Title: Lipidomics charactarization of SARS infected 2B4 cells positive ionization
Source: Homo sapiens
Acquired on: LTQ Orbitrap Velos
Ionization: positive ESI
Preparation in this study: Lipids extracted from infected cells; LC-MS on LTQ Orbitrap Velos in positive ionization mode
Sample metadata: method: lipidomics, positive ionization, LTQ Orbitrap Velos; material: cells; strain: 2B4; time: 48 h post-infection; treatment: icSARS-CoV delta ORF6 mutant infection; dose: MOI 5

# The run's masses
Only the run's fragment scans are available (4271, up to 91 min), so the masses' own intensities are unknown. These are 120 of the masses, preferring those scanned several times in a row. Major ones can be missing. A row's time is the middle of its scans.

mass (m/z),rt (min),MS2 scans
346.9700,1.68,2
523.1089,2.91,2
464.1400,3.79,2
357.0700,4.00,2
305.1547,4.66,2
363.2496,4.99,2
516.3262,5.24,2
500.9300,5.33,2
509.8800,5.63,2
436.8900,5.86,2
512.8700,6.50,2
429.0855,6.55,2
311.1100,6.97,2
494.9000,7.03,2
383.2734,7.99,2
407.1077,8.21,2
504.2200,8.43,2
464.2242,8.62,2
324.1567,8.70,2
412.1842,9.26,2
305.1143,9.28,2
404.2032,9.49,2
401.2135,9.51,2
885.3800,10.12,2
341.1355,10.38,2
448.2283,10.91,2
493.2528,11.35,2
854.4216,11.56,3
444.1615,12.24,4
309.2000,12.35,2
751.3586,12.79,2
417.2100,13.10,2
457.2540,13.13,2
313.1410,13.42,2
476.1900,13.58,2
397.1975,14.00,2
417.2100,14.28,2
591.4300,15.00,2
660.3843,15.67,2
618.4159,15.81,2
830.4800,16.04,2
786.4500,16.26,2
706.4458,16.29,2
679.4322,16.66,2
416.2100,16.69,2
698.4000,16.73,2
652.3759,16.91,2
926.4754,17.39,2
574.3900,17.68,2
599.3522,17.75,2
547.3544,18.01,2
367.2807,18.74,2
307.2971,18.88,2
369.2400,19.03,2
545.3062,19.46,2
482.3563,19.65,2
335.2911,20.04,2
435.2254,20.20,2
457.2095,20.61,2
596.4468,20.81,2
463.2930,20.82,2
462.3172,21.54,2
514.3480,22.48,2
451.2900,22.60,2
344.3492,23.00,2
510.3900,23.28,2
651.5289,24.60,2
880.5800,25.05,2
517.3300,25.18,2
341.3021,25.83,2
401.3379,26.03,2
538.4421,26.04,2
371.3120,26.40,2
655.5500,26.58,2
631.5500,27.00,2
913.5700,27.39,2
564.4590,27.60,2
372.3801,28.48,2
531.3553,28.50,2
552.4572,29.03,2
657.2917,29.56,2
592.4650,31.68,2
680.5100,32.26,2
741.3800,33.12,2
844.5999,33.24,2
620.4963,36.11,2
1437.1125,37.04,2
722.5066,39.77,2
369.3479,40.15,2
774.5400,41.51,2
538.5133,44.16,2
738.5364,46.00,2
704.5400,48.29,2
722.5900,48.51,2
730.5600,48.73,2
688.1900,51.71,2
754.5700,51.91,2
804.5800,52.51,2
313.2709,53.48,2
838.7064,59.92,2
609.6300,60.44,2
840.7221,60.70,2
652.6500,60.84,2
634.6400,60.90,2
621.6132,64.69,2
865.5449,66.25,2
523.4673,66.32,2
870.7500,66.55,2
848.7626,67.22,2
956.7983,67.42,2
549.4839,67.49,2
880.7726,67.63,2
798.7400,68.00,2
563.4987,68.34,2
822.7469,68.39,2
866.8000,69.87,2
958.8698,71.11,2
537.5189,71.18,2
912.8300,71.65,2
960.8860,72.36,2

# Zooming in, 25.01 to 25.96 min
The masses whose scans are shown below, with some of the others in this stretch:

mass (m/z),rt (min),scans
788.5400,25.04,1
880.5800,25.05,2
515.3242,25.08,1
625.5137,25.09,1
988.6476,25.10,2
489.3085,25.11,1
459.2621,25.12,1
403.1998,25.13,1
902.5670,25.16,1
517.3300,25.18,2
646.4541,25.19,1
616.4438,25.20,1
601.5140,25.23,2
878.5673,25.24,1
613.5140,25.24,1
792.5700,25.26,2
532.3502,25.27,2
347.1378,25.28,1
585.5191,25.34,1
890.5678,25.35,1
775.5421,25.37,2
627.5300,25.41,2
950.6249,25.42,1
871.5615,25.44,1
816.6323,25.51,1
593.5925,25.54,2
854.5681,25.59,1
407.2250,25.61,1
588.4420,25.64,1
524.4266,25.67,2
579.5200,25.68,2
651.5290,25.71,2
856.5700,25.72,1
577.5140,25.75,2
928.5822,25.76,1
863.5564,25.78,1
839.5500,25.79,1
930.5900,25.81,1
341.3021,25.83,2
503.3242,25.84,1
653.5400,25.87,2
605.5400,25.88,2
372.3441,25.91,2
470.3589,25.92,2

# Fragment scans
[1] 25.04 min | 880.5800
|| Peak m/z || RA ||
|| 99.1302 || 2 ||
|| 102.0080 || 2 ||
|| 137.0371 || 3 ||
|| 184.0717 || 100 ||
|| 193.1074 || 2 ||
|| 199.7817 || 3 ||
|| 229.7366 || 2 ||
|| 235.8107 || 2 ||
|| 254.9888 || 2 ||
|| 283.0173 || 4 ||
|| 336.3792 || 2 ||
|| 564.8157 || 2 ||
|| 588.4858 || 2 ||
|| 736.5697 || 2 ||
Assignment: PC 44:11, C52H82NO8P, [M+H]+; phosphatidylcholine by its class-specific fragments. Only the total of carbons and double bonds is known.
Assigned peaks:
m/z 184.0717 C5H15NO4P+

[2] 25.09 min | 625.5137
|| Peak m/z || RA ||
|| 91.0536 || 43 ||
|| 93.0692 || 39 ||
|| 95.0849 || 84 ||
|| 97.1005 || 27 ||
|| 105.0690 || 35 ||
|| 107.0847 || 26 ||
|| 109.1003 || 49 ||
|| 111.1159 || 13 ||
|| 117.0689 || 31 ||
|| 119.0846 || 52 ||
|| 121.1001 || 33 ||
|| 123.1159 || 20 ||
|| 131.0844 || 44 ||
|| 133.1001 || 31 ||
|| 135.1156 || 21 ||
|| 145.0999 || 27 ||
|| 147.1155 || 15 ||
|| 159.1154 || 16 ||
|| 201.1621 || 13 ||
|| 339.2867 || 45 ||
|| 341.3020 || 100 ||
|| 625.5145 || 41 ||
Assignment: Best ion formula, uncertain: C41H69O4+.
Assigned peaks:
m/z 625.5145 C41H69O4+ (precursor)
m/z 341.3020 C21H41O3+
m/z 339.2867 C21H39O3+
m/z 201.1621 C15H21+
m/z 159.1154 C12H15+
m/z 147.1155 C11H15+
m/z 145.0999 C11H13+
m/z 135.1156 C10H15+
m/z 133.1001 C10H13+
m/z 131.0844 C10H11+
m/z 123.1159 C9H15+
m/z 121.1001 C9H13+
m/z 119.0846 C9H11+
m/z 117.0689 C9H9+
m/z 111.1159 C8H15+
m/z 109.1003 C8H13+
m/z 107.0847 C8H11+
m/z 105.0690 C8H9+
m/z 97.1005 C7H13+
m/z 95.0849 C7H11+
m/z 93.0692 C7H9+
m/z 91.0536 C7H7+

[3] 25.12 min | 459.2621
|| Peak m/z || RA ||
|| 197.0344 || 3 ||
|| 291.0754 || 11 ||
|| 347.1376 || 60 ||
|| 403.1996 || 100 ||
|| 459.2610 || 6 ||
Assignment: Best ion formula, uncertain: C27H40O4P+. Estimated probability 0.54.
Assigned peaks:
m/z 459.2610 C27H40O4P+ (precursor)
m/z 403.1996 C23H32O4P+ (C4H8 lost)
m/z 347.1376 C19H24O4P+
m/z 291.0754 C15H16O4P+

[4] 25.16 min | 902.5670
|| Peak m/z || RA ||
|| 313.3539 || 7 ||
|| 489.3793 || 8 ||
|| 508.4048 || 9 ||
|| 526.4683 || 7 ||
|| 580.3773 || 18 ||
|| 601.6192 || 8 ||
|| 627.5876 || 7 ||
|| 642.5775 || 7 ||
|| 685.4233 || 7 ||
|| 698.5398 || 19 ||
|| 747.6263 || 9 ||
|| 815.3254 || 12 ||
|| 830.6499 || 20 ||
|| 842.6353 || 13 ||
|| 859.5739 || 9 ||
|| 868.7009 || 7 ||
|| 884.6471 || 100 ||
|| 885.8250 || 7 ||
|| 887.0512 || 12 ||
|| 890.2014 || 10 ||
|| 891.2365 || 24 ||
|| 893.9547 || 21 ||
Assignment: Best ion formula, uncertain: C47H85NO13P+. Another ion of the same compound would help confirm this. Some main peaks are unassigned, so the spectrum may be mixed.

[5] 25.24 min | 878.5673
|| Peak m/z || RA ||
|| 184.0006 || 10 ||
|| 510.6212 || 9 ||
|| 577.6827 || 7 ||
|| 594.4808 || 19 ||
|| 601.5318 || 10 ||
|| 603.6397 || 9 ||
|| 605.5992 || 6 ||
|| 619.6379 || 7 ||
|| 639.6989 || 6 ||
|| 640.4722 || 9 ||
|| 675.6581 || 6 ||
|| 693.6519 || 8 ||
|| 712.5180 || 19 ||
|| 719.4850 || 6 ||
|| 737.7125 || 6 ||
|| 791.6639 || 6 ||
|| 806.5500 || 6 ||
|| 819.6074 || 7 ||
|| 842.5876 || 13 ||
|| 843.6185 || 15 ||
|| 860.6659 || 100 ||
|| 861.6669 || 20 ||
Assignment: Best ion formula, uncertain: C45H85NO13P+. Some main peaks are unassigned, so the spectrum may be mixed.

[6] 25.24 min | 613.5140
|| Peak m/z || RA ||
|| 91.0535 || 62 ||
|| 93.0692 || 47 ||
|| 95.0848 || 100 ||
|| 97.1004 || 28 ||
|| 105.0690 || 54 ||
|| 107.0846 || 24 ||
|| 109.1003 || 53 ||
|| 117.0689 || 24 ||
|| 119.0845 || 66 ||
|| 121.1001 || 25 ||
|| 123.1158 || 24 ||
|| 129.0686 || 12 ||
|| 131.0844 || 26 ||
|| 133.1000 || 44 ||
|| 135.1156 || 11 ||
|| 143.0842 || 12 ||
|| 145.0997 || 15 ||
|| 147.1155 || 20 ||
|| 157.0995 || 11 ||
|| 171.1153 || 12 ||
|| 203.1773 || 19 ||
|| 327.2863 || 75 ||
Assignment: Best ion formula, uncertain: C40H69O4+.
Assigned peaks:
m/z 327.2863 C20H39O3+
m/z 203.1773 C15H23+
m/z 171.1153 C13H15+
m/z 157.0995 C12H13+
m/z 147.1155 C11H15+
m/z 145.0997 C11H13+
m/z 143.0842 C11H11+
m/z 135.1156 C10H15+
m/z 133.1000 C10H13+
m/z 131.0844 C10H11+
m/z 129.0686 C10H9+
m/z 123.1158 C9H15+
m/z 121.1001 C9H13+
m/z 119.0845 C9H11+
m/z 117.0689 C9H9+
m/z 109.1003 C8H13+
m/z 107.0846 C8H11+
m/z 105.0690 C8H9+
m/z 97.1004 C7H13+
m/z 95.0848 C7H11+
m/z 93.0692 C7H9+
m/z 91.0535 C7H7+

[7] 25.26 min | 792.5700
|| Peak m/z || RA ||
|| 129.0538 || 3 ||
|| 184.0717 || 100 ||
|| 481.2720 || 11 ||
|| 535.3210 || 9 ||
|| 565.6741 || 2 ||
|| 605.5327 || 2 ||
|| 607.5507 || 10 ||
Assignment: Ion C42H83NO10P+, likely [M+H]+ of C42H82NO10P; structure open. Estimated probability 0.96. Likely class: Glycerophospholipids.
Assigned peaks:
m/z 184.0717 C5H15NO4P+

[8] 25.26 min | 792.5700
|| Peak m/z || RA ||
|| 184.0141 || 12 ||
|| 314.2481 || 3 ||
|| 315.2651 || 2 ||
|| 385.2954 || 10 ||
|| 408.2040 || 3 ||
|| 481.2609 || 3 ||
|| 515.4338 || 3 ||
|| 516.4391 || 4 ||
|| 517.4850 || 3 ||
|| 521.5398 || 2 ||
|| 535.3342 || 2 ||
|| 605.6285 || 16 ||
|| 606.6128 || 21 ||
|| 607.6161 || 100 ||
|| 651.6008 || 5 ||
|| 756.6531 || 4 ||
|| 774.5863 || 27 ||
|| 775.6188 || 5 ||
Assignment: Ion formula C42H83NO10P+; adduct and structure open. This scan alone may not settle the call.

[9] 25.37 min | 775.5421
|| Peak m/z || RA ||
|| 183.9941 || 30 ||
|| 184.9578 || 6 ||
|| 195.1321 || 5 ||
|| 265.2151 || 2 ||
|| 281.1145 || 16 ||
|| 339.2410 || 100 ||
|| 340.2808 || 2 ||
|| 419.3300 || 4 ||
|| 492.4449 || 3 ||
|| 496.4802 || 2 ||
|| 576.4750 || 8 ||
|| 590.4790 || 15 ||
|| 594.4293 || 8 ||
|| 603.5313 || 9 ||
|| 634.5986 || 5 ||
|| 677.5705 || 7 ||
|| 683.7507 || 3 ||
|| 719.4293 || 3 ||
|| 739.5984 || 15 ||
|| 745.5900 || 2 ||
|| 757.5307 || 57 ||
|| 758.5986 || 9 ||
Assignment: Ion C42H80O10P+, likely [M+H]+ of C42H79O10P; structure open. This scan alone may not settle the call. Estimated probability 0.75.
Assigned peaks:
m/z 757.5307 C42H78O9P+ (H2O lost)
m/z 603.5313 C39H71O4+
m/z 590.4790 C37H67O3P+•
m/z 281.1145 C18H17O3+

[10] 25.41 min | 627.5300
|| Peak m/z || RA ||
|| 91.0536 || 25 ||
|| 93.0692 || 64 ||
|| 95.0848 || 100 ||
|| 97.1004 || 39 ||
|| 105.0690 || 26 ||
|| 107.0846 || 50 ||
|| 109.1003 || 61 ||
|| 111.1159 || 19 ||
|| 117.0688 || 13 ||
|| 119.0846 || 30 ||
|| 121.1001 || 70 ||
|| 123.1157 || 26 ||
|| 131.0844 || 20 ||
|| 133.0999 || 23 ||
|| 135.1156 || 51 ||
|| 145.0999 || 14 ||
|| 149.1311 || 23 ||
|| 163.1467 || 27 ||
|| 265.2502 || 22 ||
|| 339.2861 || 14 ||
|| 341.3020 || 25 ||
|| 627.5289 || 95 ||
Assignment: Ion C41H71O4+, likely [M+H-H2O]+ of C41H72O5; structure open. Estimated probability 0.99.
Assigned peaks:
m/z 627.5289 C41H71O4+ (precursor)
m/z 341.3020 C21H41O3+
m/z 339.2861 C21H39O3+
m/z 265.2502 C18H33O+
m/z 163.1467 C12H19+
m/z 149.1311 C11H17+
m/z 145.0999 C11H13+
m/z 135.1156 C10H15+
m/z 133.0999 C10H13+
m/z 131.0844 C10H11+
m/z 123.1157 C9H15+
m/z 121.1001 C9H13+
m/z 119.0846 C9H11+
m/z 117.0688 C9H9+
m/z 111.1159 C8H15+
m/z 109.1003 C8H13+
m/z 107.0846 C8H11+
m/z 105.0690 C8H9+
m/z 97.1004 C7H13+
m/z 95.0848 C7H11+
m/z 93.0692 C7H9+
m/z 91.0536 C7H7+

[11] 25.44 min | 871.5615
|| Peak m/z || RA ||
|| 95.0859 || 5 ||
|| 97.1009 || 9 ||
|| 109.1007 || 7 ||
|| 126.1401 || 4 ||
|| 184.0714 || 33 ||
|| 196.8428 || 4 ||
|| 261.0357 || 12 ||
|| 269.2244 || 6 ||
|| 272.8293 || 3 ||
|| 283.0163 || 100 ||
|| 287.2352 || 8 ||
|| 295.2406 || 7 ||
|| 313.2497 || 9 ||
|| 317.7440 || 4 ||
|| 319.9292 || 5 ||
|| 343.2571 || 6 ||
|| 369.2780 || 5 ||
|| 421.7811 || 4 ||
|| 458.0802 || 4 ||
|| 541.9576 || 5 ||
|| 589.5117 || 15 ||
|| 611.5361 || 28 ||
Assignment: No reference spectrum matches. Formula: undetermined. By mass alone: 109.1007 C8H13+, 97.1009 C7H13+.

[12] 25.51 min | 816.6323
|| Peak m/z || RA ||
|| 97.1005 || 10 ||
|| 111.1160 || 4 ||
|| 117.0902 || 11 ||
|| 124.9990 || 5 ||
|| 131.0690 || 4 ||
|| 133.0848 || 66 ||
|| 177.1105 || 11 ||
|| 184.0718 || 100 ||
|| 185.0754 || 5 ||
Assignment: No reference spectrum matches. Formula: undetermined. By mass alone: 133.0848 C6H13O3+, 117.0902 C6H13O2+, 97.1005 C7H13+.

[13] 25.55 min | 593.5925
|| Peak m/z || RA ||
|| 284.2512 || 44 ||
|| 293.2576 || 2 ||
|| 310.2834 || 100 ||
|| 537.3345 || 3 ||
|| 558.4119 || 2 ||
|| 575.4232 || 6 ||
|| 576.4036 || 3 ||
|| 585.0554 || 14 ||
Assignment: Best ion formula, uncertain: C38H77N2O2+. Estimated probability 0.53.

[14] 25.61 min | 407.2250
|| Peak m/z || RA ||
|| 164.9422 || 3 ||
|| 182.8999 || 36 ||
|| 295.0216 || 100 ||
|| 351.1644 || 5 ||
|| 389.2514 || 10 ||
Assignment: Best ion formula, uncertain: C20H39O4S2+. This scan alone may not settle the call. Some main peaks are unassigned, so the spectrum may be mixed.

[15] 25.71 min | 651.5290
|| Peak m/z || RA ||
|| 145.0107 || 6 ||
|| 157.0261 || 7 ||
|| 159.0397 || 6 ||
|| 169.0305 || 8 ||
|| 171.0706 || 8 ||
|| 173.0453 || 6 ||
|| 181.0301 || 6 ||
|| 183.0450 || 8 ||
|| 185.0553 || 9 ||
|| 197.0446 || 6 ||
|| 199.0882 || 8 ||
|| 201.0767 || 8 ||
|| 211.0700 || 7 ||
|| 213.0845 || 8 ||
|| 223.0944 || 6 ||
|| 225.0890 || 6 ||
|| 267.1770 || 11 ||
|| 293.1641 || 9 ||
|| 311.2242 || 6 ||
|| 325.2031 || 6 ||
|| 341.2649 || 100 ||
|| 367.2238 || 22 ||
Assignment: Ion C43H71O4+, likely [M+H-H2O]+ of C43H72O5; structure open. This scan alone may not settle the call. Estimated probability 0.88.
Assigned peaks:
m/z 367.2238 C24H31O3+
m/z 341.2649 C20H37O4+
m/z 225.0890 C15H13O2+
m/z 223.0944 C12H15O4+

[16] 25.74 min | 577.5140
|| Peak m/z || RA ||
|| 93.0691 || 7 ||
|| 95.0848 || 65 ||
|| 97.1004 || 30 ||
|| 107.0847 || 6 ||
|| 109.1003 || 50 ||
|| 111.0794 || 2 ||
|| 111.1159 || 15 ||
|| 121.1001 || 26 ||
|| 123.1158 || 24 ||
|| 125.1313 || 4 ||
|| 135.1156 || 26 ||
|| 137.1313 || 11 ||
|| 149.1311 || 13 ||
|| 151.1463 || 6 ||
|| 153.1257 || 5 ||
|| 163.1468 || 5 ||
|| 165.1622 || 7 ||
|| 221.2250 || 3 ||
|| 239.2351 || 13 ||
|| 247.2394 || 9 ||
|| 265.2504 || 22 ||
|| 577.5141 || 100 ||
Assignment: Ion formula C37H69O4+; adduct and structure open. Estimated probability 1.00. Likely class: Glycerolipids.
Assigned peaks:
m/z 577.5141 C37H69O4+ (precursor)
m/z 265.2504 C18H33O+
m/z 247.2394 C18H31+
m/z 239.2351 C16H31O+
m/z 221.2250 C16H29+
m/z 165.1622 C12H21+
m/z 163.1468 C12H19+
m/z 153.1257 C10H17O+
m/z 151.1463 C11H19+
m/z 149.1311 C11H17+
m/z 137.1313 C10H17+
m/z 135.1156 C10H15+
m/z 125.1313 C9H17+
m/z 123.1158 C9H15+
m/z 121.1001 C9H13+
m/z 111.1159 C8H15+
m/z 109.1003 C8H13+
m/z 107.0847 C8H11+
m/z 97.1004 C7H13+
m/z 95.0848 C7H11+
m/z 93.0691 C7H9+

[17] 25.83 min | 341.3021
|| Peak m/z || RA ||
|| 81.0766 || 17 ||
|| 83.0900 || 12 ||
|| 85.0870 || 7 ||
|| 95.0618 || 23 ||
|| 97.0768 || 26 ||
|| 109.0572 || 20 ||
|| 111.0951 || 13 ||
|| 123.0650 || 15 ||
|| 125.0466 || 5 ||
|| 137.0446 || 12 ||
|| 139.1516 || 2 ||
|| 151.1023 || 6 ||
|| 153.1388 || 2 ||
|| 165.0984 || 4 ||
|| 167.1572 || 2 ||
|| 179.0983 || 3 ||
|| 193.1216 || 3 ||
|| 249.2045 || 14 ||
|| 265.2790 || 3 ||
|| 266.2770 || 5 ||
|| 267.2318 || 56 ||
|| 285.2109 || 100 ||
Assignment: Best ion formula, uncertain: C21H41O3+. This scan alone may not settle the call. Some main peaks are unassigned, so the spectrum may be mixed.

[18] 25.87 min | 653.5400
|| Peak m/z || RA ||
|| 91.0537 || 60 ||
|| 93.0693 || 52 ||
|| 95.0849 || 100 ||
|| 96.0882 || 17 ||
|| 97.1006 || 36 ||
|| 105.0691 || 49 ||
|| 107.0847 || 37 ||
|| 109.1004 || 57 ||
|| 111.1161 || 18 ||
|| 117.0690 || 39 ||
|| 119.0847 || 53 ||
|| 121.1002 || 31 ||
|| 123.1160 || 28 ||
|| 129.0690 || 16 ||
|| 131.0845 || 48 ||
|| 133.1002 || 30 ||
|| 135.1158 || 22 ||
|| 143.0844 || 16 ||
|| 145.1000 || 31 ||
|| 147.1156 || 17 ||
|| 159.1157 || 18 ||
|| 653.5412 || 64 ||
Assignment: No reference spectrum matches. Ranked ion formulas (unconfirmed): C38H73N2O6+ 0.28. By mass alone: 159.1157 C12H15+, 147.1156 C11H15+, 145.1000 C11H13+, 143.0844 C11H11+, 135.1158 C10H15+, 133.1002 C10H13+, 131.0845 C10H11+, 129.0690 C10H9+, 123.1160 C9H15+, 121.1002 C9H13+, 119.0847 C9H11+, 117.0690 C9H9+, 111.1161 C8H15+, 109.1004 C8H13+, 107.0847 C8H11+, 105.0691 C8H9+, 97.1006 C7H13+, 95.0849 C7H11+, 93.0693 C7H9+, 91.0537 C7H7+.

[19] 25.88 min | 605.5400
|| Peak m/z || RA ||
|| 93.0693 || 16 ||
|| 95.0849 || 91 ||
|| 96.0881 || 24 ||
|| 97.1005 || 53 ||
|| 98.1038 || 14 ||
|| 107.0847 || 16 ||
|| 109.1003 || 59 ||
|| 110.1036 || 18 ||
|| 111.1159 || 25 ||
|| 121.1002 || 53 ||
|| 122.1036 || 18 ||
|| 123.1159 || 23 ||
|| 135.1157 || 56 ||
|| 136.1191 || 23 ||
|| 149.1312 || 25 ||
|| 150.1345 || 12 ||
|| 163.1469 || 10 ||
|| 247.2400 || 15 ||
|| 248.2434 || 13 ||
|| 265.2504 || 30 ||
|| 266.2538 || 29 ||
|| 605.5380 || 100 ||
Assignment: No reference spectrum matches. Formula: undetermined. By mass alone: 163.1469 C12H19+, 149.1312 C11H17+, 135.1157 C10H15+, 123.1159 C9H15+, 121.1002 C9H13+, 111.1159 C8H15+, 109.1003 C8H13+, 107.0847 C8H11+, 97.1005 C7H13+, 95.0849 C7H11+, 93.0693 C7H9+.

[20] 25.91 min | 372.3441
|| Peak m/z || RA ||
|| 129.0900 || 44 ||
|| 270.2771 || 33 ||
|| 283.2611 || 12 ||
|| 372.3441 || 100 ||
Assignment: Best ion formula, uncertain: C22H46NO3+. Estimated probability 0.88.
Assigned peaks:
m/z 372.3441 C22H46NO3+ (precursor)
m/z 283.2611 C18H35O2+ (C4H11NO lost)
m/z 270.2771 C17H36NO+
m/z 129.0900 C7H13O2+

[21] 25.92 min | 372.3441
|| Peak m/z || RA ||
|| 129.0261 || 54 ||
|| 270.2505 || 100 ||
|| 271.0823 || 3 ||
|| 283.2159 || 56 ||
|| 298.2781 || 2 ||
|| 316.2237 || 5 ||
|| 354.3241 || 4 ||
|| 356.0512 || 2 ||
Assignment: Best ion formula, uncertain: C22H46NO3+. This scan alone may not settle the call. Some main peaks are unassigned, so the spectrum may be mixed.

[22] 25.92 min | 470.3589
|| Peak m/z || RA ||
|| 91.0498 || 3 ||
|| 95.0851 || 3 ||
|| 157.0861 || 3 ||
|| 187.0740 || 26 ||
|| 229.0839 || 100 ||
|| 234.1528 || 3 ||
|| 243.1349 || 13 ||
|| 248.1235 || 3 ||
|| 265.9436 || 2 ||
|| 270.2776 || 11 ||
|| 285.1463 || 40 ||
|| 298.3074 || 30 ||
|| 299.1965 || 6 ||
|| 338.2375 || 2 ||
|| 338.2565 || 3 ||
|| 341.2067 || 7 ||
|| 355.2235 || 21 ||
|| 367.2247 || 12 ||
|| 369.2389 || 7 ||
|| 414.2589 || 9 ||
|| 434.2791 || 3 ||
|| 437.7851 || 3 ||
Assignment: Ion formula C30H48NO3+; adduct and structure open. This scan alone may not settle the call. Estimated probability 0.96.
Assigned peaks:
m/z 369.2389 C24H33O3+
m/z 355.2235 C23H31O3+
m/z 298.3074 C19H40NO+
m/z 285.1463 C18H21O3+
m/z 270.2776 C17H36NO+
m/z 229.0839 C14H13O3+
m/z 187.0740 C12H11O2+

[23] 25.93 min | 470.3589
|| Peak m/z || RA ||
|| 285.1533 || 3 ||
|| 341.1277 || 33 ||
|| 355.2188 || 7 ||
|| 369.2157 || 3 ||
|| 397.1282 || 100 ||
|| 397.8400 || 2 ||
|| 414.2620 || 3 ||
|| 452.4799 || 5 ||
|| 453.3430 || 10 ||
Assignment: Ion formula C30H48NO3+; adduct and structure open. This scan alone may not settle the call. Some main peaks are unassigned, so the spectrum may be mixed.

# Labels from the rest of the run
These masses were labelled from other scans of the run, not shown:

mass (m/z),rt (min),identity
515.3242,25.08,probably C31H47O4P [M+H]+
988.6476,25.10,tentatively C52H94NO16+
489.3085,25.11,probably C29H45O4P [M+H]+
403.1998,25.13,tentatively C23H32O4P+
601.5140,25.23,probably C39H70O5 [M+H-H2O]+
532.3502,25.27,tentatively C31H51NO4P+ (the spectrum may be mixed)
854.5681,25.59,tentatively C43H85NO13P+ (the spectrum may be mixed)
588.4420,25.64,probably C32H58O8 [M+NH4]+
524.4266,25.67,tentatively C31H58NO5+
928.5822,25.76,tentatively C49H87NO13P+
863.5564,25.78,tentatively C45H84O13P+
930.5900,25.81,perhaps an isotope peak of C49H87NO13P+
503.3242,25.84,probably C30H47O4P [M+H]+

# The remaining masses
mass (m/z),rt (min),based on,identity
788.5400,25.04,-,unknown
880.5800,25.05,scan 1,"PC 44:11, C52H82NO8P [M+H]+"
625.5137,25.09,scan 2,tentatively C41H69O4+
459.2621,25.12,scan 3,tentatively C27H40O4P+
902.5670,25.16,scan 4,tentatively C47H85NO13P+ (the spectrum may be mixed)
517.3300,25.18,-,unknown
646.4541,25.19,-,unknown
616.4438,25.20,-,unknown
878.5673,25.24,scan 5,tentatively C45H85NO13P+ (the spectrum may be mixed)
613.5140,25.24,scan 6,tentatively C40H69O4+
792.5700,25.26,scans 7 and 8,probably C42H82NO10P [M+H]+
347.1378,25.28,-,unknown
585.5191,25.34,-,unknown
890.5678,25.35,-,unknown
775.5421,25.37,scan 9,probably C42H79O10P [M+H]+
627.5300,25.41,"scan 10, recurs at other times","probably C41H72O5 [M+H-H2O]+ (perhaps background, or a peak's tail)"
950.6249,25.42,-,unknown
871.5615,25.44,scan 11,unknown
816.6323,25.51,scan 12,unknown
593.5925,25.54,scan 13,tentatively C38H77N2O2+
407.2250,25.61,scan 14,tentatively C20H39O4S2+ (the spectrum may be mixed)
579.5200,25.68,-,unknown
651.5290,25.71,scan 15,probably C43H72O5 [M+H-H2O]+
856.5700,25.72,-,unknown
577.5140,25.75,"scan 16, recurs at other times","C37H69O4+ (perhaps background, or a peak's tail)"
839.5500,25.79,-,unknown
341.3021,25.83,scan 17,tentatively C21H41O3+ (the spectrum may be mixed)
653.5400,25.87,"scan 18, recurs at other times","unknown (perhaps background, or a peak's tail)"
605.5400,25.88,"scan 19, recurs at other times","unknown (perhaps background, or a peak's tail)"
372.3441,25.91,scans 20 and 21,tentatively C22H46NO3+
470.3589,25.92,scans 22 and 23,probably C30H48NO3+